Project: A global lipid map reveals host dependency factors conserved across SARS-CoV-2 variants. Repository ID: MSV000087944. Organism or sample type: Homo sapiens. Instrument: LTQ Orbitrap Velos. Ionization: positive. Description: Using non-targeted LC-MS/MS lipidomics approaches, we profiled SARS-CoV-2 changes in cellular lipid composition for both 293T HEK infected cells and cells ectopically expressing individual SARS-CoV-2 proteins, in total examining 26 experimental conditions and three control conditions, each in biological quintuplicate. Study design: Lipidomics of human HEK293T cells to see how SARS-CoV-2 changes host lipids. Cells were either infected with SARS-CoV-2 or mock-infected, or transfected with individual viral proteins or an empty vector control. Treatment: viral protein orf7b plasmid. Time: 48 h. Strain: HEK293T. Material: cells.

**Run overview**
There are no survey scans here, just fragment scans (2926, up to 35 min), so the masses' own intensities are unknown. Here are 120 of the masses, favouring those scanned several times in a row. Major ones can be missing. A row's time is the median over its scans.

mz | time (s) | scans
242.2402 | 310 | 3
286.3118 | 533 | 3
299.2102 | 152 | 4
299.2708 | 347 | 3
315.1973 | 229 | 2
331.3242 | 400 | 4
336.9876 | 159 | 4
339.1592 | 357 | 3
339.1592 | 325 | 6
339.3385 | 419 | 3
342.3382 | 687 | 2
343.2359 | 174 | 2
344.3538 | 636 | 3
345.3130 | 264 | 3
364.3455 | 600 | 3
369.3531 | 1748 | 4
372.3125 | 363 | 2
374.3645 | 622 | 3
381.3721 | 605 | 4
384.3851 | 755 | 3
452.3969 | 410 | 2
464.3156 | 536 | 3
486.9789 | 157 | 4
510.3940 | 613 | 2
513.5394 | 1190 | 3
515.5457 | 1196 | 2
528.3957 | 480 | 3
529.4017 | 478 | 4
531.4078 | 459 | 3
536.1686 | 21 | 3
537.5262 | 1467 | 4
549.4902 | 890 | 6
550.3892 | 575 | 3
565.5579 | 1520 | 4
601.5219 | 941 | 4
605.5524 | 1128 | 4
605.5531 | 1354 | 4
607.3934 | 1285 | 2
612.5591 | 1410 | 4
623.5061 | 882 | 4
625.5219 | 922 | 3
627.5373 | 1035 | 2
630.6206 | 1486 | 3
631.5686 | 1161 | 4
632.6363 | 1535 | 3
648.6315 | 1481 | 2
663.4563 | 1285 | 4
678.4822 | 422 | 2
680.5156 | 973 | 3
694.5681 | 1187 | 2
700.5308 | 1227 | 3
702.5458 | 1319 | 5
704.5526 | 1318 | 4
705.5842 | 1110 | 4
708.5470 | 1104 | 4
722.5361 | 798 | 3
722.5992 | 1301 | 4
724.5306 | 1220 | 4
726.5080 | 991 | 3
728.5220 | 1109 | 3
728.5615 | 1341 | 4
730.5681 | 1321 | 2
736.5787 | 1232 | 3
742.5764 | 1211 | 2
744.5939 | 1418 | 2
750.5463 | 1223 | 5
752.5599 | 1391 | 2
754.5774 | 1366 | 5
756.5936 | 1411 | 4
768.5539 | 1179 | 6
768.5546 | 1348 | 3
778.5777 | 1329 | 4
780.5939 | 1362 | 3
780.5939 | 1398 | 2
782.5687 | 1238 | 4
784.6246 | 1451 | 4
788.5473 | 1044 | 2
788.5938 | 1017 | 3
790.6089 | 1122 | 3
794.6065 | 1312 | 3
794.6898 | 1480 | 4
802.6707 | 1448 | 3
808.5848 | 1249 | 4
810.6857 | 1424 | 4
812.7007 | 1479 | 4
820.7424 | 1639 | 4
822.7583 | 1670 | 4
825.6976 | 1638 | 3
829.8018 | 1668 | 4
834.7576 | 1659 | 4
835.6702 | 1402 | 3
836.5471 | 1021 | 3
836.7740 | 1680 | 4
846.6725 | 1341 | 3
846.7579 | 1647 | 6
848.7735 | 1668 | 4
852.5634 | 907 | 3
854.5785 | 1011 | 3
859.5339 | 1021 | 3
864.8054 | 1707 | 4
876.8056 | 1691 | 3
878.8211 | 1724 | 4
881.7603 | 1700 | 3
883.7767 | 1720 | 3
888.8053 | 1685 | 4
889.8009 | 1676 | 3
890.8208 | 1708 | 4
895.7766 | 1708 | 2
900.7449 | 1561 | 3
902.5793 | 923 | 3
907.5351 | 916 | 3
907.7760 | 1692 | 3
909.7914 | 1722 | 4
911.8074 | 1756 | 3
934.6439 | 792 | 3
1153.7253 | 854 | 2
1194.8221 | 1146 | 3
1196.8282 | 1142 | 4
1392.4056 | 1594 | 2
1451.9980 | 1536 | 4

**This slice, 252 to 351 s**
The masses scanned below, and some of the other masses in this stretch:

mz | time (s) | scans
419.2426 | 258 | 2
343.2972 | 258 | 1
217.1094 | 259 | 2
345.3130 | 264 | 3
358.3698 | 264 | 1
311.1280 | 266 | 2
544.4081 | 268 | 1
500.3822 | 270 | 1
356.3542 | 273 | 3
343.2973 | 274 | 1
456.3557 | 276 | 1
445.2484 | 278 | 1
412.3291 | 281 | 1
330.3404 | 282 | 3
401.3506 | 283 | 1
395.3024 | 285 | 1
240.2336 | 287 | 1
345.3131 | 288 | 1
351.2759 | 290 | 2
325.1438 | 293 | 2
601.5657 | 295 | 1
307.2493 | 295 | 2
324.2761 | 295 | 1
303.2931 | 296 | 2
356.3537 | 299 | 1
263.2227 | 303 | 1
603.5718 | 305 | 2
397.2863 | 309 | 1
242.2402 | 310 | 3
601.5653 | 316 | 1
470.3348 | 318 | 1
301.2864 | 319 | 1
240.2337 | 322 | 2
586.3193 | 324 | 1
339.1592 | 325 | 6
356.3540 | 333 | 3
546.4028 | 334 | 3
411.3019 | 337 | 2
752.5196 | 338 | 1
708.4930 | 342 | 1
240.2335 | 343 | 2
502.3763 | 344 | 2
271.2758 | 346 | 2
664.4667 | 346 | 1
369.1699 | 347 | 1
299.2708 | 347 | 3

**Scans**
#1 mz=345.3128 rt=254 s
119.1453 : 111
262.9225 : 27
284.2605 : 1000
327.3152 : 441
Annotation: Ion formula probably C19H41N2O3+.
Annotated peaks:
  284.2605 C17H34NO2+

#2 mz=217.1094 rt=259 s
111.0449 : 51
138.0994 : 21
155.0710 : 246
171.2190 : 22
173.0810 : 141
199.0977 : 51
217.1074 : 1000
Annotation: Low-mass fragments fit 155.0710 C8H11O3+, 111.0449 C6H7O2+. Formula: undetermined. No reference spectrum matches.

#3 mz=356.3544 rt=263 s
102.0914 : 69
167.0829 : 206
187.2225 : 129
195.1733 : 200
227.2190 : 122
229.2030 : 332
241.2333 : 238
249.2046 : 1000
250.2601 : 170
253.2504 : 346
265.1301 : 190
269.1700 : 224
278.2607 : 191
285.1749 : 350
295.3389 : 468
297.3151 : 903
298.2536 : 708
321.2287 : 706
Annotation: Ion formula probably C22H46NO2+. A better scan would help confirm this. Much of the strong signal is not assigned to this ion.

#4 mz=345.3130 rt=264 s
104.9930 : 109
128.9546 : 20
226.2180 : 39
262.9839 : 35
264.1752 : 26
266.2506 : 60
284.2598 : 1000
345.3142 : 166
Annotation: Ion formula probably C19H41N2O3+. A better scan would help confirm this.
Annotated peaks:
  284.2598 C17H34NO2+
  345.3142 C19H41N2O3+ precursor

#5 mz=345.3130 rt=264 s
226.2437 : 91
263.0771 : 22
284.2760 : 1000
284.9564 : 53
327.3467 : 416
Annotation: Ion formula probably C19H41N2O3+. A better scan would help confirm this. Much of the strong signal is not assigned to this ion.

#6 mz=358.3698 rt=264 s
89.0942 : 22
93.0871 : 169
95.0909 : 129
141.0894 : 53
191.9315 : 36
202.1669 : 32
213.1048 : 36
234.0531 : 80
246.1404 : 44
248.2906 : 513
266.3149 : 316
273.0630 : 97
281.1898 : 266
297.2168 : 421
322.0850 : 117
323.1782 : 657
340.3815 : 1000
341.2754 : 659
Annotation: Ion formula probably C22H48NO2+. Much of the strong signal is not assigned to this ion.

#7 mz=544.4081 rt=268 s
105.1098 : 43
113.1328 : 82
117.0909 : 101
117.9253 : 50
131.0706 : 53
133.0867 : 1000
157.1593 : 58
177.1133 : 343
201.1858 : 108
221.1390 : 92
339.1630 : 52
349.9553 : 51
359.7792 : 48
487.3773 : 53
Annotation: Tentatively CCCCCCCCOCCOCCOCCOCCOCCOCCOCCOCCOCCO (C26H54O10, [M+NH4]+).
Annotated peaks:
  113.1328 C8H17+
  117.0909 C6H13O2+
  131.0706 C6H11O3+
  133.0867 C6H13O3+
  157.1593 C10H21O+
  177.1133 C8H17O4+
  201.1858 C12H25O2+
  221.1390 C10H21O5+
Chance of each structure for C26H54O10 [M+NH4]+:
  CCCCCCCCOCCOCCOCCOCCOCCOCCOCCOCCOCCO: 0.54
  CCCCC(CC)COCCOCCOCCOCCOCCOCCOCCOCCOCCO: 0.06
  something else: 0.40

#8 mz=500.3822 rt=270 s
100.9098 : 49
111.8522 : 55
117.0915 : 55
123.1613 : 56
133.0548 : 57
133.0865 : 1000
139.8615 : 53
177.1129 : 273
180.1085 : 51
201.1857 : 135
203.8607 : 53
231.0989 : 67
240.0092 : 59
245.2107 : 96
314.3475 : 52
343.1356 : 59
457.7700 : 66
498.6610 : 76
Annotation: Likely formula C24H50O9 ([M+NH4]+, ion C24H54NO9+). A better scan would help confirm this.
Annotated peaks:
  117.0915 C6H13O2+
  133.0865 C6H13O3+
  177.1129 C8H17O4+
  201.1857 C12H25O2+
Chance of each structure for C24H50O9 [M+NH4]+:
  CCCCCCCCOCCOCCOCCOCCOCCOCCOCCOCCO: 0.42
  CCCCC(CC)COCCOCCOCCOCCOCCOCCOCCOCCO: 0.08
  something else: 0.50

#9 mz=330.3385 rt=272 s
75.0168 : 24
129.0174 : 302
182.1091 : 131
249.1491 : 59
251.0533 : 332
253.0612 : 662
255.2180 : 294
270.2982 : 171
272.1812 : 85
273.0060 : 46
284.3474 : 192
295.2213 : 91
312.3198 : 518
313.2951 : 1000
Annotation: Ion formula probably C20H44NO2+. Much of the strong signal is not assigned to this ion.

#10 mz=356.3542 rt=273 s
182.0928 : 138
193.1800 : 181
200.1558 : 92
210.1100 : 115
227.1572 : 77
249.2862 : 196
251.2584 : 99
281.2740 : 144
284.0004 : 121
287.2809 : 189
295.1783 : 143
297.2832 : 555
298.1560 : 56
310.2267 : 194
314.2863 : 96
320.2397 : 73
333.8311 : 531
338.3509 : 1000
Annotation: Ion formula probably C22H46NO2+. Much of the strong signal is not assigned to this ion.

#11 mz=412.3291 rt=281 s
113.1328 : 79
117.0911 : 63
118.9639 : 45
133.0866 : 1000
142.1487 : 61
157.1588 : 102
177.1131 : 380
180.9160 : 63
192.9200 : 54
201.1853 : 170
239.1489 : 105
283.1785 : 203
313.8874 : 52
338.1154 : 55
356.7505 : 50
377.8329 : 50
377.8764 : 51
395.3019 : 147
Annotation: Tentatively CCCCCCCCOCCOCCOCCOCCOCCOCCO (C20H42O7, [M+NH4]+).
Annotated peaks:
  113.1328 C8H17+
  117.0911 C6H13O2+
  133.0866 C6H13O3+
  157.1588 C10H21O+
  177.1131 C8H17O4+
  201.1853 C12H25O2+
  395.3019 C20H43O7+
Chance of each structure for C20H42O7 [M+NH4]+:
  CCCCCCCCOCCOCCOCCOCCOCCOCCO: 0.53
  something else: 0.47

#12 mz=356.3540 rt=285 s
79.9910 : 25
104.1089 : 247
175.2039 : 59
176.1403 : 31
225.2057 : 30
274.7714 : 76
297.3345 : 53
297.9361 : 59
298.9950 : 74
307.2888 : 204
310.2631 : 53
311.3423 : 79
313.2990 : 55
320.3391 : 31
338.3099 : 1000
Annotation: Ion formula probably C22H46NO2+. Much of the strong signal is not assigned to this ion.

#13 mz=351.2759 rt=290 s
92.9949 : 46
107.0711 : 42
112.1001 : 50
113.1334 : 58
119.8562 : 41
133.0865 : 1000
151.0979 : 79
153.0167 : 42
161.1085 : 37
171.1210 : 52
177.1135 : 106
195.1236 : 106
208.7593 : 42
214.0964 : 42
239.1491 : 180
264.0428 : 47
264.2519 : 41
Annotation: Tentatively 3,6,9,12,15-Pentaoxatricosan-1-ol, CCCCCCCCOCCOCCOCCOCCOCCO (C18H38O6, [M+H]+). Likely class: Organooxygen compounds.
Annotated peaks:
  107.0711 C4H11O3+
  113.1334 C8H17+
  133.0865 C6H13O3+
  151.0979 C6H15O4+
  177.1135 C8H17O4+
  195.1236 C8H19O5+
  239.1491 C10H23O6+
Chance of each structure for C18H38O6 [M+H]+:
  3,6,9,12,15-Pentaoxatricosan-1-ol, CCCCCCCCOCCOCCOCCOCCOCCO: 0.68
  something else: 0.32

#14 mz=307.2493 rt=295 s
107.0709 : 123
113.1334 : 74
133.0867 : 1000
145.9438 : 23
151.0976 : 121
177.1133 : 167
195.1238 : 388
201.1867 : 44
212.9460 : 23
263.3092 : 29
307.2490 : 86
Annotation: Likely CCCCCCCCOCCOCCOCCOCCO (C16H34O5, [M+H]+). Likely class: Organooxygen compounds.
Annotated peaks:
  107.0709 C4H11O3+
  113.1334 C8H17+
  133.0867 C6H13O3+
  151.0976 C6H15O4+
  177.1133 C8H17O4+
  195.1238 C8H19O5+
  201.1867 C12H25O2+
  307.2490 C16H35O5+ precursor
Chance of each structure for C16H34O5 [M+H]+:
  CCCCCCCCOCCOCCOCCOCCO: 0.82
  something else: 0.18

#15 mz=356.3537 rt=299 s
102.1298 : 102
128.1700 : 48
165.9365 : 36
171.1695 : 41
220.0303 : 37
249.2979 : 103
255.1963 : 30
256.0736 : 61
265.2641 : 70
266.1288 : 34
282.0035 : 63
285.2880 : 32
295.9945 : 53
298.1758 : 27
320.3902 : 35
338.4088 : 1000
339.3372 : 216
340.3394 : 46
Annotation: Composition C22H46NO2+; not identified further. Much of the strong signal is not assigned to this ion.

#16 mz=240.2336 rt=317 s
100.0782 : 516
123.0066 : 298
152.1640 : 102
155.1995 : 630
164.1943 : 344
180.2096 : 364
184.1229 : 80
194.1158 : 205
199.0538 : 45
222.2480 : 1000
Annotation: Ion formula probably C15H30NO+. A better scan would help confirm this. Much of the strong signal is not assigned to this ion.

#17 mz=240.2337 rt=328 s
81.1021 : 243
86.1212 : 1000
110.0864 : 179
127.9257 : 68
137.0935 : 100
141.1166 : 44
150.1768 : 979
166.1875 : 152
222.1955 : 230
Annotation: Ion formula probably C15H30NO+. A better scan would help confirm this. Much of the strong signal is not assigned to this ion.

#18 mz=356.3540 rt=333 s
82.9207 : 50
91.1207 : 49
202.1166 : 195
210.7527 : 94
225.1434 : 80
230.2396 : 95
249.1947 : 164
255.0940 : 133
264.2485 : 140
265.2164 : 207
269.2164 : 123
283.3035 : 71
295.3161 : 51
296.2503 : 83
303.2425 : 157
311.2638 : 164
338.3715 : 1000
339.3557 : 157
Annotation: Ion formula probably C22H46NO2+. Much of the strong signal is not assigned to this ion.

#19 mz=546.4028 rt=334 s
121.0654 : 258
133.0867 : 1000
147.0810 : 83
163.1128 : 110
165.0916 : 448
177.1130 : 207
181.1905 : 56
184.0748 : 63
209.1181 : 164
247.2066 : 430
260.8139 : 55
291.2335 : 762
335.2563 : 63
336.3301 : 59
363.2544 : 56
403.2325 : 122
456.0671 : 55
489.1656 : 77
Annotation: [M+NH4]+ of C29H52O8; a weak lead is CCCCCCCCCc1ccc(OCCOCCOCCOCCOCCOCCOCCO)cc1 or something close to it.
Annotated peaks:
  121.0654 C8H9O+
  147.0810 C10H11O+
  163.1128 C11H15O+
  165.0916 C10H13O2+
  209.1181 C12H17O3+
  247.2066 C17H27O+
  291.2335 C19H31O2+
Chance of each structure for C29H52O8 [M+NH4]+:
  CCCCCCCCCc1ccc(OCCOCCOCCOCCOCCOCCOCCO)cc1: 0.21
  CCCCCCC(C)(C)c1ccc(OCCOCCOCCOCCOCCOCCOCCO)cc1: 0.17
  something else: 0.62

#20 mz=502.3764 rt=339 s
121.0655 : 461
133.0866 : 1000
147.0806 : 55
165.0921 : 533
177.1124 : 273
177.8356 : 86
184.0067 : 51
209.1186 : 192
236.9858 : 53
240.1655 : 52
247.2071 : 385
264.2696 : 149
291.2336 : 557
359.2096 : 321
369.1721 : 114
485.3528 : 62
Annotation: [M+NH4]+ of C27H48O7; a weak lead is CCCCCCCCCc1ccc(OCCOCCOCCOCCOCCOCCO)cc1 or something close to it.
Annotated peaks:
  121.0655 C8H9O+
  147.0806 C10H11O+
  165.0921 C10H13O2+
  209.1186 C12H17O3+
  247.2071 C17H27O+
  264.2696 C18H34N+
Chance of each structure for C27H48O7 [M+NH4]+:
  CCCCCCCCCc1ccc(OCCOCCOCCOCCOCCOCCO)cc1: 0.37
  CCCCCCC(C)(C)c1ccc(OCCOCCOCCOCCOCCOCCO)cc1: 0.29
  CCC(C)CCC(CC)c1ccc(OCCOCCOCCOCCOCCOCCO)cc1: 0.04
  something else: 0.30

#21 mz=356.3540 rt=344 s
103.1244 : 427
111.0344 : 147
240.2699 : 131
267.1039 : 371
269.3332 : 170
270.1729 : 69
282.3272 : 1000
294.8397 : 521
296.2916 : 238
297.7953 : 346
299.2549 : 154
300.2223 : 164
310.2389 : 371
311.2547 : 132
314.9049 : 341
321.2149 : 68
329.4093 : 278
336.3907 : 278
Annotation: Ion formula probably C22H46NO2+. Much of the strong signal is not assigned to this ion.

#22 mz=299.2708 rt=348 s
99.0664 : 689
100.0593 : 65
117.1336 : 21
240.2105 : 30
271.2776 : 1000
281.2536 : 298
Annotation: Composition C17H35N2O2+; not identified further. A better scan would help confirm this.

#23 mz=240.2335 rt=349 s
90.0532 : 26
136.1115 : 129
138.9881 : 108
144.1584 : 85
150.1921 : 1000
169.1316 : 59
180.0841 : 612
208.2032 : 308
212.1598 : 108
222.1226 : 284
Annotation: Ion formula probably C15H30NO+. A better scan would help confirm this. Much of the strong signal is not assigned to this ion.

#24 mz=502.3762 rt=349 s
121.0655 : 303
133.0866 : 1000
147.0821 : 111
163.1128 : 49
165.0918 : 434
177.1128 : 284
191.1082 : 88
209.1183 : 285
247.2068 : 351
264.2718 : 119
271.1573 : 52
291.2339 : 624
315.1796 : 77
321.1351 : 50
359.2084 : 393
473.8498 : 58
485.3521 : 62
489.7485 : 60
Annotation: [M+NH4]+ of C27H48O7; a weak lead is CCCCCCCCCc1ccc(OCCOCCOCCOCCOCCOCCO)cc1 or something close to it.
Annotated peaks:
  121.0655 C8H9O+
  147.0821 C10H11O+
  163.1128 C11H15O+
  165.0918 C10H13O2+
  191.1082 C12H15O2+
  209.1183 C12H17O3+
  247.2068 C17H27O+
  359.2084 C18H31O7+
Chance of each structure for C27H48O7 [M+NH4]+:
  CCCCCCCCCc1ccc(OCCOCCOCCOCCOCCOCCO)cc1: 0.37
  CCCCCCC(C)(C)c1ccc(OCCOCCOCCOCCOCCOCCO)cc1: 0.29
  CCC(C)CCC(CC)c1ccc(OCCOCCOCCOCCOCCOCCO)cc1: 0.04
  something else: 0.30

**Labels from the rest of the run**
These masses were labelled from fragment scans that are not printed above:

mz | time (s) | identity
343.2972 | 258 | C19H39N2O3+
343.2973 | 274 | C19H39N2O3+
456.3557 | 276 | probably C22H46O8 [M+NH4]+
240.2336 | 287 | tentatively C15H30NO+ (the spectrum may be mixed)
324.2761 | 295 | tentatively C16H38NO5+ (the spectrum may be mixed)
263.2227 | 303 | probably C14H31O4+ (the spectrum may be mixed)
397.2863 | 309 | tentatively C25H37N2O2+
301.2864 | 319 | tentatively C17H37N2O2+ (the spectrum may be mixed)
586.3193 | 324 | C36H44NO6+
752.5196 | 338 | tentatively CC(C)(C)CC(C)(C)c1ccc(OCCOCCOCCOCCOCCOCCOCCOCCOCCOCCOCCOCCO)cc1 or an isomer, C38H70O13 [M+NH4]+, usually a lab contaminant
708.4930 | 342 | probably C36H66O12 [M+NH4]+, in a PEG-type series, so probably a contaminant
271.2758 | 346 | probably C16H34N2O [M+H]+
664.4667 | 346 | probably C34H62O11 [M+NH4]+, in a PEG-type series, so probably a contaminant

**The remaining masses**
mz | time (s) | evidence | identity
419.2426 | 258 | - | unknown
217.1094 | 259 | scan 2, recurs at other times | unknown (perhaps background, or a peak's tail)
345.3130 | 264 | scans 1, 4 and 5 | tentatively C19H41N2O3+
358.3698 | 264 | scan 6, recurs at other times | tentatively C22H48NO2+ (the spectrum may be mixed) (perhaps background, or a peak's tail)
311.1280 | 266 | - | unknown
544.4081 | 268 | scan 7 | tentatively CCCCCCCCOCCOCCOCCOCCOCCOCCOCCOCCOCCO, C26H54O10 [M+NH4]+, usually a lab contaminant
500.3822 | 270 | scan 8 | probably C24H50O9 [M+NH4]+
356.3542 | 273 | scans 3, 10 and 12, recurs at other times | tentatively C22H46NO2+ (the spectrum may be mixed) (perhaps background, or a peak's tail)
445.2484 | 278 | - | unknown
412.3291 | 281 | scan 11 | tentatively CCCCCCCCOCCOCCOCCOCCOCCOCCO, C20H42O7 [M+NH4]+, usually a lab contaminant
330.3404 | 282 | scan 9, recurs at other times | tentatively C20H44NO2+ (the spectrum may be mixed) (perhaps background, or a peak's tail)
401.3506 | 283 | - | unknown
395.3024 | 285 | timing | probably [M+H]+ of the molecule that gives 412.3291 (tentatively CCCCCCCCOCCOCCOCCOCCOCCOCCO), usually a lab contaminant
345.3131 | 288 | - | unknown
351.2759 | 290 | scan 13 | tentatively 3,6,9,12,15-Pentaoxatricosan-1-ol, C18H38O6 [M+H]+, usually a lab contaminant
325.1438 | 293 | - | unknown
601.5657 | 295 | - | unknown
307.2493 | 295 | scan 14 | likely CCCCCCCCOCCOCCOCCOCCO, C16H34O5 [M+H]+, usually a lab contaminant
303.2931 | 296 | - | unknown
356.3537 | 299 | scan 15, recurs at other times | probably C22H46NO2+ (the spectrum may be mixed) (perhaps background, or a peak's tail)
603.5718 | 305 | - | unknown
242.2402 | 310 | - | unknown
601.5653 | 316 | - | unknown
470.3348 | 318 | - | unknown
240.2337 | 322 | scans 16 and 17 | tentatively C15H30NO+ (the spectrum may be mixed)
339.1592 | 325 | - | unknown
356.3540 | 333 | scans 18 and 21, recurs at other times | tentatively C22H46NO2+ (the spectrum may be mixed) (perhaps background, or a peak's tail)
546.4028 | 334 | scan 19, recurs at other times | tentatively CCCCCCCCCc1ccc(OCCOCCOCCOCCOCCOCCOCCO)cc1 or an isomer, C29H52O8 [M+NH4]+, usually a lab contaminant (perhaps background, or a peak's tail)
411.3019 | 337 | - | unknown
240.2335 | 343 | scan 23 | tentatively C15H30NO+ (the spectrum may be mixed)
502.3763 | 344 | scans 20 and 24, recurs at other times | tentatively CCCCCCCCCc1ccc(OCCOCCOCCOCCOCCOCCO)cc1 or an isomer, C27H48O7 [M+NH4]+, usually a lab contaminant (perhaps background, or a peak's tail)
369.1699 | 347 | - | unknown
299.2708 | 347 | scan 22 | probably C17H35N2O2+

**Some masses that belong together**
- At 281 s, 2 masses probably come from one molecule, tentatively CCCCCCCCOCCOCCOCCOCCOCCOCCO (C20H42O7), usually a lab contaminant: 412.3291 [M+NH4]+ and 395.3024 [M+H]+.